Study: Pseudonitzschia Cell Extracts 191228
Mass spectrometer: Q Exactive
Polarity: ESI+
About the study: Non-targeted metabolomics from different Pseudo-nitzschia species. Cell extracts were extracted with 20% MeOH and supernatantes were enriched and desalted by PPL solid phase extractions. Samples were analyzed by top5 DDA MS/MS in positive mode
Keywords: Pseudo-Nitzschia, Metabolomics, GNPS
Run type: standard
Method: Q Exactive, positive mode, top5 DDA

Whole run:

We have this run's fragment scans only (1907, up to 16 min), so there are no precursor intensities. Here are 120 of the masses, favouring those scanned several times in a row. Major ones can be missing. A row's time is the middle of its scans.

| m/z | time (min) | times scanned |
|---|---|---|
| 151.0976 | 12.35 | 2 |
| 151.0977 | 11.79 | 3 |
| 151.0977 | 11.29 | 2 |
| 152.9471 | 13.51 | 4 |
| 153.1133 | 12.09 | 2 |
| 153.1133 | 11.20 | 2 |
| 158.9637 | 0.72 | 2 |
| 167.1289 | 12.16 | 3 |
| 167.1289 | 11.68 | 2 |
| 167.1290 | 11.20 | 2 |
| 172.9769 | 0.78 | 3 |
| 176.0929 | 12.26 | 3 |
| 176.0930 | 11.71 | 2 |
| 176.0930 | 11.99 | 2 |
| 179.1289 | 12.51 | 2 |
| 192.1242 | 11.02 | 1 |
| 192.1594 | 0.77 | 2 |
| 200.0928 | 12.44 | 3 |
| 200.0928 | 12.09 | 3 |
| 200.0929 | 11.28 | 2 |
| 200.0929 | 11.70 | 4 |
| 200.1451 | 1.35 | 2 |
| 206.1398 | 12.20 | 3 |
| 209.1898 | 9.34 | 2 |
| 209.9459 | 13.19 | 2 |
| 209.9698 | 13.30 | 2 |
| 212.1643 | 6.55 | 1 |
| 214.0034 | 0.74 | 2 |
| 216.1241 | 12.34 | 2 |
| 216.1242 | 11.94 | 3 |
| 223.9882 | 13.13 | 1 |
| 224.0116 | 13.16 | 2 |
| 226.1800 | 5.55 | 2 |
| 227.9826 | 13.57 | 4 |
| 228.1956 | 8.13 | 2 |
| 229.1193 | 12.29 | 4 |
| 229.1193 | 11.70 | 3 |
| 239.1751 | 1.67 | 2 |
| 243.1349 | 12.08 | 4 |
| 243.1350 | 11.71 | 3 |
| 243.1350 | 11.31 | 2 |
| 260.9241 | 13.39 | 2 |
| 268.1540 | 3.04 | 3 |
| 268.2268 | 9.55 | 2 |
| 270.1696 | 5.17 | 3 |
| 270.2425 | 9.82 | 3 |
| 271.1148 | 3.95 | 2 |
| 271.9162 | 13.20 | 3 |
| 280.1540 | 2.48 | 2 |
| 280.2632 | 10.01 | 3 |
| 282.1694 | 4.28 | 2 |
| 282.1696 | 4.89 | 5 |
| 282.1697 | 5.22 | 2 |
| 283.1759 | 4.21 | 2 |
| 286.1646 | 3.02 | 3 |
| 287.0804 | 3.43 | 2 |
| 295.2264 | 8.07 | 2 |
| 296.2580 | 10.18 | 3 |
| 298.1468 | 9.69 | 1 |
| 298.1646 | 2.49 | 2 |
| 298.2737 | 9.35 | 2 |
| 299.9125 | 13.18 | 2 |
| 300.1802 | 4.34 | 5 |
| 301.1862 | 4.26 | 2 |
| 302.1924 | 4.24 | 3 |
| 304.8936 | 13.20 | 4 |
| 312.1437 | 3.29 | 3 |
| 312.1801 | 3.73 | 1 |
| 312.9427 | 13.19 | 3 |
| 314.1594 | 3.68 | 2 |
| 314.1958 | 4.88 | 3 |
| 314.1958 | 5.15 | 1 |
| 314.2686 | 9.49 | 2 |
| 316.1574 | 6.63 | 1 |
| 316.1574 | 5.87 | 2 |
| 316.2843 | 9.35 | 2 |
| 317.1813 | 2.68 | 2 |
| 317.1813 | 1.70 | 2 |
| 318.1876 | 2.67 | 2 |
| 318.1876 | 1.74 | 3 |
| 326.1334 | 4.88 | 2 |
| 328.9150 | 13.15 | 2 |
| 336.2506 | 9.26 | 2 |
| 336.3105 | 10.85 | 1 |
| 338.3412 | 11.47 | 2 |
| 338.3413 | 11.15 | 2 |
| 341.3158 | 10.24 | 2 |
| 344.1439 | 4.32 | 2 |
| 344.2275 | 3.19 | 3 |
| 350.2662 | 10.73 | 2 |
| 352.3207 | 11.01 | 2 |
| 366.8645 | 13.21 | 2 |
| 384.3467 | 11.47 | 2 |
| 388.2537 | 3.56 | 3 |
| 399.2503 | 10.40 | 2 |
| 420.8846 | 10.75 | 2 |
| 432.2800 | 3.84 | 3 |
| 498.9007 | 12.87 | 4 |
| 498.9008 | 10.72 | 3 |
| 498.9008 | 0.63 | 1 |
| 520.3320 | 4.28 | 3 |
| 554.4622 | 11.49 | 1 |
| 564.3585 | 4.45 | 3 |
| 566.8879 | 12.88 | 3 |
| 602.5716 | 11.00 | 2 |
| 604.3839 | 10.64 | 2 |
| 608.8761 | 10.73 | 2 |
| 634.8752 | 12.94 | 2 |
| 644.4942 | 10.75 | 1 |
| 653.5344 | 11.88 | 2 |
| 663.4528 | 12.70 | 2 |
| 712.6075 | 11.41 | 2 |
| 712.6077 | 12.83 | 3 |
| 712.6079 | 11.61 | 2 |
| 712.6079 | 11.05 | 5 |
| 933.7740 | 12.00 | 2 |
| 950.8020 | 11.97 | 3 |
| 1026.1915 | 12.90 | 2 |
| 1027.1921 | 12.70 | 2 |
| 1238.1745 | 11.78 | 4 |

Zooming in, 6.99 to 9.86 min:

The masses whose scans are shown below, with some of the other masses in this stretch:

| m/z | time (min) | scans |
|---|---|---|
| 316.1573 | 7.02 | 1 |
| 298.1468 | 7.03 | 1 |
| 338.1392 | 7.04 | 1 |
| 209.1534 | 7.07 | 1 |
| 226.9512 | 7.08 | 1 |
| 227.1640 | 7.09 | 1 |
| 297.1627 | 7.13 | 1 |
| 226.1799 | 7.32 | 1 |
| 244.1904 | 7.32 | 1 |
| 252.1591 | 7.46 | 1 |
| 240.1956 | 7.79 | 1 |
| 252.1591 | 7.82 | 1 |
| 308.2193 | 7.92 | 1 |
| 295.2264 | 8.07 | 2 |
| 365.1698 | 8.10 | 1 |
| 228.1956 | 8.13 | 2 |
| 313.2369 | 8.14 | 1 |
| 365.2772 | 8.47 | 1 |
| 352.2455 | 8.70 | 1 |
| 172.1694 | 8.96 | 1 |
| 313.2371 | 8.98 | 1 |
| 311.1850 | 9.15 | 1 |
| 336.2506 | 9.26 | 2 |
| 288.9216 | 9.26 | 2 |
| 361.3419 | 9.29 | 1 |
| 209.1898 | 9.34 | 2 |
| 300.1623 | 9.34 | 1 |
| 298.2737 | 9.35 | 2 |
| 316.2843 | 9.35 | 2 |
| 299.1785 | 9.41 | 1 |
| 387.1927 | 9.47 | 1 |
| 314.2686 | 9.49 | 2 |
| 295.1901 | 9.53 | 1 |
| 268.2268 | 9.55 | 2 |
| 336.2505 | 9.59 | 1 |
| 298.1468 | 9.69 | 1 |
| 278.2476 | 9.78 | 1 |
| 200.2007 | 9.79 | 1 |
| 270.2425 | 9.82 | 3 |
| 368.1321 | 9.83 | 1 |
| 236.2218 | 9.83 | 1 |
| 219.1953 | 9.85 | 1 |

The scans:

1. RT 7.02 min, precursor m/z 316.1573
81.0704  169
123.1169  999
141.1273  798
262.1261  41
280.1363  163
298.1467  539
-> Ion C15H26NO4S+, likely [M+H]+ of C15H25NO4S; structure open. Confidence 0.87.
Peak assignments: 81.0704 = C6H9+ | 123.1169 = C9H15+ | 141.1273 = C9H17O+ | 262.1261 = C15H20NOS+ | 280.1363 = C15H22NO2S+

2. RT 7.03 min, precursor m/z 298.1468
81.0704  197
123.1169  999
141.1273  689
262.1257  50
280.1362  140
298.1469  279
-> Elutes with scan 1, and the two masses fit one molecule, C15H25NO4S, as [M+H]+ there and [M+H-H2O]+ here. The ion is then C15H24NO3S+.
Peak assignments: 81.0704 = C6H9+ | 123.1169 = C9H15+ | 141.1273 = C9H17O+ | 262.1257 = C15H20NOS+ | 280.1362 = C15H22NO2S+ | 298.1469 = C15H24NO3S+ (precursor)

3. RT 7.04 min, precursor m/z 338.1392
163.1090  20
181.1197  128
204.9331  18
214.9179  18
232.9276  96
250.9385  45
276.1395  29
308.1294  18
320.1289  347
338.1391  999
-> Comes out with scan 1, and the two masses fit one molecule, C15H25NO4S, as [M+H]+ there and [M+Na]+ here. That would make the ion C15H25NNaO4S+.
Peak assignments: 163.1090 = C9H16NaO+ | 181.1197 = C9H18NaO2+ | 276.1395 = C14H23NNaOS+ | 308.1294 = C14H23NNaO3S+ | 320.1289 = C15H23NNaO3S+ | 338.1391 = C15H25NNaO4S+ (precursor)

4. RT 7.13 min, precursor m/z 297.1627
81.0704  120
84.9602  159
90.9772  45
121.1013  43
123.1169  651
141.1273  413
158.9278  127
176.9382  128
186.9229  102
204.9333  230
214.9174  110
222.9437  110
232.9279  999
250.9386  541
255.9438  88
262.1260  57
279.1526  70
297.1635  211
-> Tentative composition C15H25N2O2S+. Another ion of the same compound would help confirm this. Some main peaks are unassigned, so the spectrum may be mixed.

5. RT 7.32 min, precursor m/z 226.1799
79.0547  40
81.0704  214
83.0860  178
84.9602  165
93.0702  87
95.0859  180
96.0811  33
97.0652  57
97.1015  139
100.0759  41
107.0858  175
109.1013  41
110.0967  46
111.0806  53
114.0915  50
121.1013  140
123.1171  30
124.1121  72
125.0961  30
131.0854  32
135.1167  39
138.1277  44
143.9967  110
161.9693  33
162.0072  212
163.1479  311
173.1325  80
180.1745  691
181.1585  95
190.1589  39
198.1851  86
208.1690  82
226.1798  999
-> The ion is C13H24NO2+. Confidence 1.00.
Peak assignments: 79.0547 = C6H7+ | 81.0704 = C6H9+ | 83.0860 = C6H11+ | 93.0702 = C7H9+ | 95.0859 = C7H11+ | 96.0811 = C6H10N+ | 97.0652 = C6H9O+ | 97.1015 = C7H13+ | 100.0759 = C5H10NO+ | 107.0858 = C8H11+ | 109.1013 = C8H13+ | 110.0967 = C7H12N+ | 111.0806 = C7H11O+ | 114.0915 = C6H12NO+ | 121.1013 = C9H13+ | 123.1171 = C9H15+ | 124.1121 = C8H14N+ | 125.0961 = C8H13O+ | 131.0854 = C10H11+ | 135.1167 = C10H15+ | 138.1277 = C9H16N+ | 163.1479 = C12H19+ | 173.1325 = C13H17+ | 180.1745 = C12H22N+ | 181.1585 = C12H21O+ | 190.1589 = C13H20N+ | 198.1851 = C12H24NO+ | 208.1690 = C13H22NO+ | 226.1798 = C13H24NO2+ (precursor)
Candidates, with the chance of each: 0.07 13-amino-13-oxotridecanoic acid, NC(=O)CCCCCCCCCCCC(=O)O as [M+H-H2O]+ (in silico) | 0.04 12-cyanododecanoic acid, N#CCCCCCCCCCCCC(=O)O as [M+H]+ | 0.89 something else

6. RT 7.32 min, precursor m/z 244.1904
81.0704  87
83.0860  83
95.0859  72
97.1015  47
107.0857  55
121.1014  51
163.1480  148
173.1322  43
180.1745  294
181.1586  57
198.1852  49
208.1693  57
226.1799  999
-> Ion C13H26NO3+, likely [M+H]+ of C13H25NO3; structure open. Confidence 0.99. Likely class: Fatty Acyls.
Peak assignments: 81.0704 = C6H9+ | 83.0860 = C6H11+ | 95.0859 = C7H11+ | 97.1015 = C7H13+ | 107.0857 = C8H11+ | 121.1014 = C9H13+ | 163.1480 = C12H19+ | 173.1322 = C13H17+ | 180.1745 = C12H22N+ | 181.1586 = C12H21O+ | 198.1852 = C12H24NO+ | 208.1693 = C13H22NO+ | 226.1799 = C13H24NO2+
Candidates for C13H25NO3 [M+H]+, with the chance of each: 0.21 13-amino-13-oxotridecanoic acid, NC(=O)CCCCCCCCCCCC(=O)O (in silico) | 0.79 something else

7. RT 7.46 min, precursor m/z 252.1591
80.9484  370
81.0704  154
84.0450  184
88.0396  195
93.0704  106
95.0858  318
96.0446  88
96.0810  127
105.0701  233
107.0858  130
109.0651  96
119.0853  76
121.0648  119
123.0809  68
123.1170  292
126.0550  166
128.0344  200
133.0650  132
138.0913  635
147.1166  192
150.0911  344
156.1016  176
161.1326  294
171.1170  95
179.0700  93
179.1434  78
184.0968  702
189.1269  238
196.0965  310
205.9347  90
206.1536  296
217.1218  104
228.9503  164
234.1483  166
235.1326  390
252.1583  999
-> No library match. Tentative formulas, best first: C14H22NO3+ 0.89. The first would be C14H21NO3 as [M+H]+. Assuming C14H22NO3+: peaks explained: 235.1326 C14H19O3+, 217.1218 C14H17O2+, 206.1536 C13H20NO+, 196.0965 C10H14NO3+, 189.1269 C13H17O+, 184.0968 C9H14NO3+, 179.1434 C12H19O+, 179.0700 C10H11O3+, 171.1170 C13H15+, 161.1326 C12H17+, 156.1016 C8H14NO2+, 150.0911 C9H12NO+, 147.1166 C11H15+, 138.0913 C8H12NO+, 133.0650 C9H9O+, 128.0344 C5H6NO3+, 126.0550 C6H8NO2+, 123.1170 C9H15+, 123.0809 C8H11O+, 121.0648 C8H9O+, 119.0853 C9H11+, 109.0651 C7H9O+, 107.0858 C8H11+, 105.0701 C8H9+, 96.0810 C6H10N+, 96.0446 C5H6NO+, 95.0858 C7H11+, 93.0704 C7H9+, 88.0396 C3H6NO2+, 84.0450 C4H6NO+, 81.0704 C6H9+. Precursor loses NH3 to 235.1326, CH2O2 to 206.1536, C4H8 to 196.0965, C5H8 to 184.0968.

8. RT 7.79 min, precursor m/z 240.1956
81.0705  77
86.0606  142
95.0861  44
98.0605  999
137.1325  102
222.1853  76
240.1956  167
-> The ion is C14H26NO2+. Confidence 0.99.
Peak assignments: 81.0705 = C6H9+ | 86.0606 = C4H8NO+ | 95.0861 = C7H11+ | 98.0605 = C5H8NO+ | 137.1325 = C10H17+ | 222.1853 = C14H24NO+ | 240.1956 = C14H26NO2+ (precursor)

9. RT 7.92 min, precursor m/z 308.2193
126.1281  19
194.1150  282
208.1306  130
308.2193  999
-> Ion C16H31NNaO3+, likely [M+Na]+ of C16H31NO3; structure open. Confidence 0.75.
Peak assignments: 126.1281 = C8H16N+ | 194.1150 = C9H17NNaO2+ | 208.1306 = C10H19NNaO2+ | 308.2193 = C16H31NNaO3+ (precursor)

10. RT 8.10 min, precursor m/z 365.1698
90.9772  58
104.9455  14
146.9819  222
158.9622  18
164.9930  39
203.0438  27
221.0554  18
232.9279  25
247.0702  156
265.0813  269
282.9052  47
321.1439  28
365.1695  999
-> Likely bis(2-butoxyethyl) 2-hydroxyethyl phosphate, CCCCOCCOP(=O)(OCCO)OCCOCCCC (C14H31O7P, [M+Na]+). Confidence 0.73. Likely class: Organic phosphoric acids and derivatives.
Peak assignments: 146.9819 = C2H5NaO4P+ | 164.9930 = C2H7NaO5P+ | 221.0554 = C6H15NaO5P+ | 247.0702 = C8H17NaO5P+ | 265.0813 = C8H19NaO6P+ | 321.1439 = C12H27NaO6P+ | 365.1695 = C14H31NaO7P+ (precursor)
Candidates for C14H31O7P [M+Na]+, with the chance of each: 0.73 bis(2-butoxyethyl) 2-hydroxyethyl phosphate, CCCCOCCOP(=O)(OCCO)OCCOCCCC | 0.27 something else

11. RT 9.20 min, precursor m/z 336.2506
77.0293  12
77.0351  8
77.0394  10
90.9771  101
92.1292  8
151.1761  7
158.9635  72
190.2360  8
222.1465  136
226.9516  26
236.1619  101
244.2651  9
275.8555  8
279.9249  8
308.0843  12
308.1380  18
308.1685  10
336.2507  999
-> Ion C18H35NNaO3+, likely [M+Na]+ of C18H35NO3; structure open. Confidence 0.70.
Peak assignments: 77.0394 = C6H5+ | 222.1465 = C11H21NNaO2+ | 236.1619 = C12H23NNaO2+ | 336.2507 = C18H35NNaO3+ (precursor)
Candidates for C18H35NO3 [M+Na]+, with the chance of each: 0.33 N-palmitoylglycine, CCCCCCCCCCCCCCCC(=O)NCC(=O)O | 0.06 9-(nonanoylamino)nonanoic Acid, CCCCCCCCC(=O)NCCCCCCCCC(=O)O | 0.04 GABA-C14:0, CCCCCCCCCCCCCC(=O)NCCCC(=O)O | 0.57 something else

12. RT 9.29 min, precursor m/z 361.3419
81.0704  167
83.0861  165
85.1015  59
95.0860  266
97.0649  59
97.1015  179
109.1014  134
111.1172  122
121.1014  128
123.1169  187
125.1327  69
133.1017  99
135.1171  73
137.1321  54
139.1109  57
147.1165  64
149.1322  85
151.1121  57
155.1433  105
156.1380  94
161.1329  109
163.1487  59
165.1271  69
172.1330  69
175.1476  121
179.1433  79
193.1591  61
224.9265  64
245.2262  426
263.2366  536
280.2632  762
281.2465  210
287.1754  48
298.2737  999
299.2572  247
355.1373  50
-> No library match. No formula scored well.

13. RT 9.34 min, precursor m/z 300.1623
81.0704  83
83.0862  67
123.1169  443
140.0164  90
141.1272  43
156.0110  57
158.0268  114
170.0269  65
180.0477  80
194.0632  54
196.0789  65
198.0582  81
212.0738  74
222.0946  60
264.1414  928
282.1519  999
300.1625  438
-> Ion C15H26NO3S+, likely [M+H]+ of C15H25NO3S; structure open. Confidence 0.85.
Peak assignments: 81.0704 = C6H9+ | 83.0862 = C6H11+ | 123.1169 = C9H15+ | 140.0164 = C6H6NOS+ | 141.1272 = C9H17O+ | 156.0110 = C6H6NO2S+ | 158.0268 = C6H8NO2S+ | 170.0269 = C7H8NO2S+ | 196.0789 = C10H14NOS+ | 198.0582 = C9H12NO2S+ | 212.0738 = C10H14NO2S+ | 222.0946 = C12H16NOS+ | 264.1414 = C15H22NOS+ | 282.1519 = C15H24NO2S+ | 300.1625 = C15H26NO3S+ (precursor)

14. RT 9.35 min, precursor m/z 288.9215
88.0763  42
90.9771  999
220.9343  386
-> Reads as inorganic or metal-containing ion. Confidence 0.80.

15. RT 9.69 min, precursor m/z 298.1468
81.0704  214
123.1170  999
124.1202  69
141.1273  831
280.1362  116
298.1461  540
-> Tentative composition C15H24NO3S+. Confidence 0.84.
Peak assignments: 81.0704 = C6H9+ | 123.1170 = C9H15+ | 141.1273 = C9H17O+ | 298.1461 = C15H24NO3S+ (precursor)

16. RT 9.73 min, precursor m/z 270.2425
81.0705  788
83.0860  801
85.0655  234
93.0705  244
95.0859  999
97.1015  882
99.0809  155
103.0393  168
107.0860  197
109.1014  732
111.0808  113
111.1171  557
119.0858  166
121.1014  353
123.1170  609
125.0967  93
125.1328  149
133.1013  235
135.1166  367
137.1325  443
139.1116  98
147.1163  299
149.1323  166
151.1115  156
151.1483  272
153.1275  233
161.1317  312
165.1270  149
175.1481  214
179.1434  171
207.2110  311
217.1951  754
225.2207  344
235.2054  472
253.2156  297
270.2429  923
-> The ion is C16H32NO2+. Confidence 0.99.
Peak assignments: 81.0705 = C6H9+ | 83.0860 = C6H11+ | 85.0655 = C5H9O+ | 93.0705 = C7H9+ | 95.0859 = C7H11+ | 97.1015 = C7H13+ | 99.0809 = C6H11O+ | 107.0860 = C8H11+ | 109.1014 = C8H13+ | 111.0808 = C7H11O+ | 111.1171 = C8H15+ | 119.0858 = C9H11+ | 121.1014 = C9H13+ | 123.1170 = C9H15+ | 125.0967 = C8H13O+ | 125.1328 = C9H17+ | 133.1013 = C10H13+ | 135.1166 = C10H15+ | 137.1325 = C10H17+ | 139.1116 = C9H15O+ | 147.1163 = C11H15+ | 151.1483 = C11H19+ | 153.1275 = C10H17O+ | 175.1481 = C13H19+ | 207.2110 = C15H27+ | 217.1951 = C16H25+ | 235.2054 = C16H27O+ | 270.2429 = C16H32NO2+ (precursor)

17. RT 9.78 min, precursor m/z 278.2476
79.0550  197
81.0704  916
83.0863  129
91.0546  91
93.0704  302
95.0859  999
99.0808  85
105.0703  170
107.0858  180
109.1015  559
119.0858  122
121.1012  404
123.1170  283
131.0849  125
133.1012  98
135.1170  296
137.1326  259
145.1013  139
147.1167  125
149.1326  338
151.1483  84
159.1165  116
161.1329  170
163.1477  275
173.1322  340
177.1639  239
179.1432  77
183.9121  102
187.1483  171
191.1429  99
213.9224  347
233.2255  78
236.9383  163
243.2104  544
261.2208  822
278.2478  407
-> The ion is C18H32NO+. Confidence 0.96.
Peak assignments: 79.0550 = C6H7+ | 81.0704 = C6H9+ | 83.0863 = C6H11+ | 91.0546 = C7H7+ | 93.0704 = C7H9+ | 95.0859 = C7H11+ | 99.0808 = C6H11O+ | 105.0703 = C8H9+ | 107.0858 = C8H11+ | 109.1015 = C8H13+ | 119.0858 = C9H11+ | 121.1012 = C9H13+ | 123.1170 = C9H15+ | 131.0849 = C10H11+ | 133.1012 = C10H13+ | 135.1170 = C10H15+ | 137.1326 = C10H17+ | 145.1013 = C11H13+ | 147.1167 = C11H15+ | 149.1326 = C11H17+ | 151.1483 = C11H19+ | 161.1329 = C12H17+ | 163.1477 = C12H19+ | 177.1639 = C13H21+ | 179.1432 = C12H19O+ | 191.1429 = C13H19O+ | 243.2104 = C18H27+ | 278.2478 = C18H32NO+ (precursor)

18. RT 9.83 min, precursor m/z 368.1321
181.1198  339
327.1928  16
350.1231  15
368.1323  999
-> Tentative composition C16H27NNaO3S2+. Another ion of the same compound would help confirm this. Confidence 0.72.
Peak assignments: 181.1198 = C9H18NaO2+ | 350.1231 = C16H25NNaO2S2+ | 368.1323 = C16H27NNaO3S2+ (precursor)

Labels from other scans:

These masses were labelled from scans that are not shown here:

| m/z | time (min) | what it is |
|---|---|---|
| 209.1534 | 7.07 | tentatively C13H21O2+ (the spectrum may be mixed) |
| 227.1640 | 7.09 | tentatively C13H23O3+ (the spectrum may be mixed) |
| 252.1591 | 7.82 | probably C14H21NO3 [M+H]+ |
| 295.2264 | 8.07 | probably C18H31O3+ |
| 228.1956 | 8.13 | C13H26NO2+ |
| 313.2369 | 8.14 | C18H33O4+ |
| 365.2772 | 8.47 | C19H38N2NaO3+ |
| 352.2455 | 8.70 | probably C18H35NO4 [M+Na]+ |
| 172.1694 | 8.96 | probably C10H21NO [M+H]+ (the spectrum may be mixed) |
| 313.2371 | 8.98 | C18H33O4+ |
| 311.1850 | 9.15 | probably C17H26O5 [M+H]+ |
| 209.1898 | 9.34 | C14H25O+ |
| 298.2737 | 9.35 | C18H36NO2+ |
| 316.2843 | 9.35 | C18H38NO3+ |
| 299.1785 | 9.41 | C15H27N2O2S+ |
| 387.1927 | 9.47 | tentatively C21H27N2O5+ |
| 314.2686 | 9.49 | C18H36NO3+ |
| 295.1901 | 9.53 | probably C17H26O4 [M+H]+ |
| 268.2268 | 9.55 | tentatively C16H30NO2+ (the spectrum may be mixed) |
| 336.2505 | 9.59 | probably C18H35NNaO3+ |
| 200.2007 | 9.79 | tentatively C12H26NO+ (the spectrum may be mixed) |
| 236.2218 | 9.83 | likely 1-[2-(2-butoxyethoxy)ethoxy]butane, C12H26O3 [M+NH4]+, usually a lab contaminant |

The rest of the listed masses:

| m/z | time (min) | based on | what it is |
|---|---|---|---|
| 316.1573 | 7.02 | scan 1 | probably C15H25NO4S [M+H]+ |
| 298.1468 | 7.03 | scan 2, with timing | probably [M+H-H2O]+ of the molecule that gives 316.1573 (C15H25NO4S) |
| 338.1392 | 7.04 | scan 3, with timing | probably [M+Na]+ of the molecule that gives 316.1573 (C15H25NO4S) |
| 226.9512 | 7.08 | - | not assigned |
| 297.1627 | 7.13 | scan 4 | tentatively C15H25N2O2S+ (the spectrum may be mixed) |
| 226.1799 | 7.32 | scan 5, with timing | probably [M+H-H2O]+ of the molecule that gives 244.1904 (C13H25NO3) |
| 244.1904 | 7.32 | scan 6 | probably C13H25NO3 [M+H]+ |
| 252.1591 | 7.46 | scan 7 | not assigned |
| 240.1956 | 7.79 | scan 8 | C14H26NO2+ |
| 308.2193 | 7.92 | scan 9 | probably C16H31NO3 [M+Na]+ |
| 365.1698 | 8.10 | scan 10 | likely bis(2-butoxyethyl) 2-hydroxyethyl phosphate, C14H31O7P [M+Na]+, usually a lab contaminant |
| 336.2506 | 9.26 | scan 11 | probably C18H35NO3 [M+Na]+ |
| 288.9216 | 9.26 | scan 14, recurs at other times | probably an inorganic or metal-containing ion (perhaps background, or a peak's tail) |
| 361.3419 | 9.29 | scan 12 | not assigned |
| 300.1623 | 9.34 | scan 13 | probably C15H25NO3S [M+H]+ |
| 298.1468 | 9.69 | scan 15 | tentatively C15H24NO3S+ |
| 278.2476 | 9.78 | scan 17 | C18H32NO+ |
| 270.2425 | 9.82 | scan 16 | C16H32NO2+ |
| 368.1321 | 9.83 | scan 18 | tentatively C16H27NNaO3S2+ |
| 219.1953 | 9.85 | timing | probably [M+H]+ of the molecule that gives 236.2218 (likely 1-[2-(2-butoxyethoxy)ethoxy]butane), usually a lab contaminant |

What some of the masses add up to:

- At 7.02 min, 3 masses probably come from one molecule, C15H25NO4S: 316.1573 [M+H]+, 338.1392 [M+Na]+ and 298.1468 [M+H-H2O]+.
- At 7.32 min, 2 masses probably come from one molecule, C13H25NO3: 244.1904 [M+H]+ and 226.1799 [M+H-H2O]+.
- At 9.83 min, 2 masses probably come from one molecule, likely 1-[2-(2-butoxyethoxy)ethoxy]butane (C12H26O3), usually a lab contaminant: 236.2218 [M+NH4]+ and 219.1953 [M+H]+.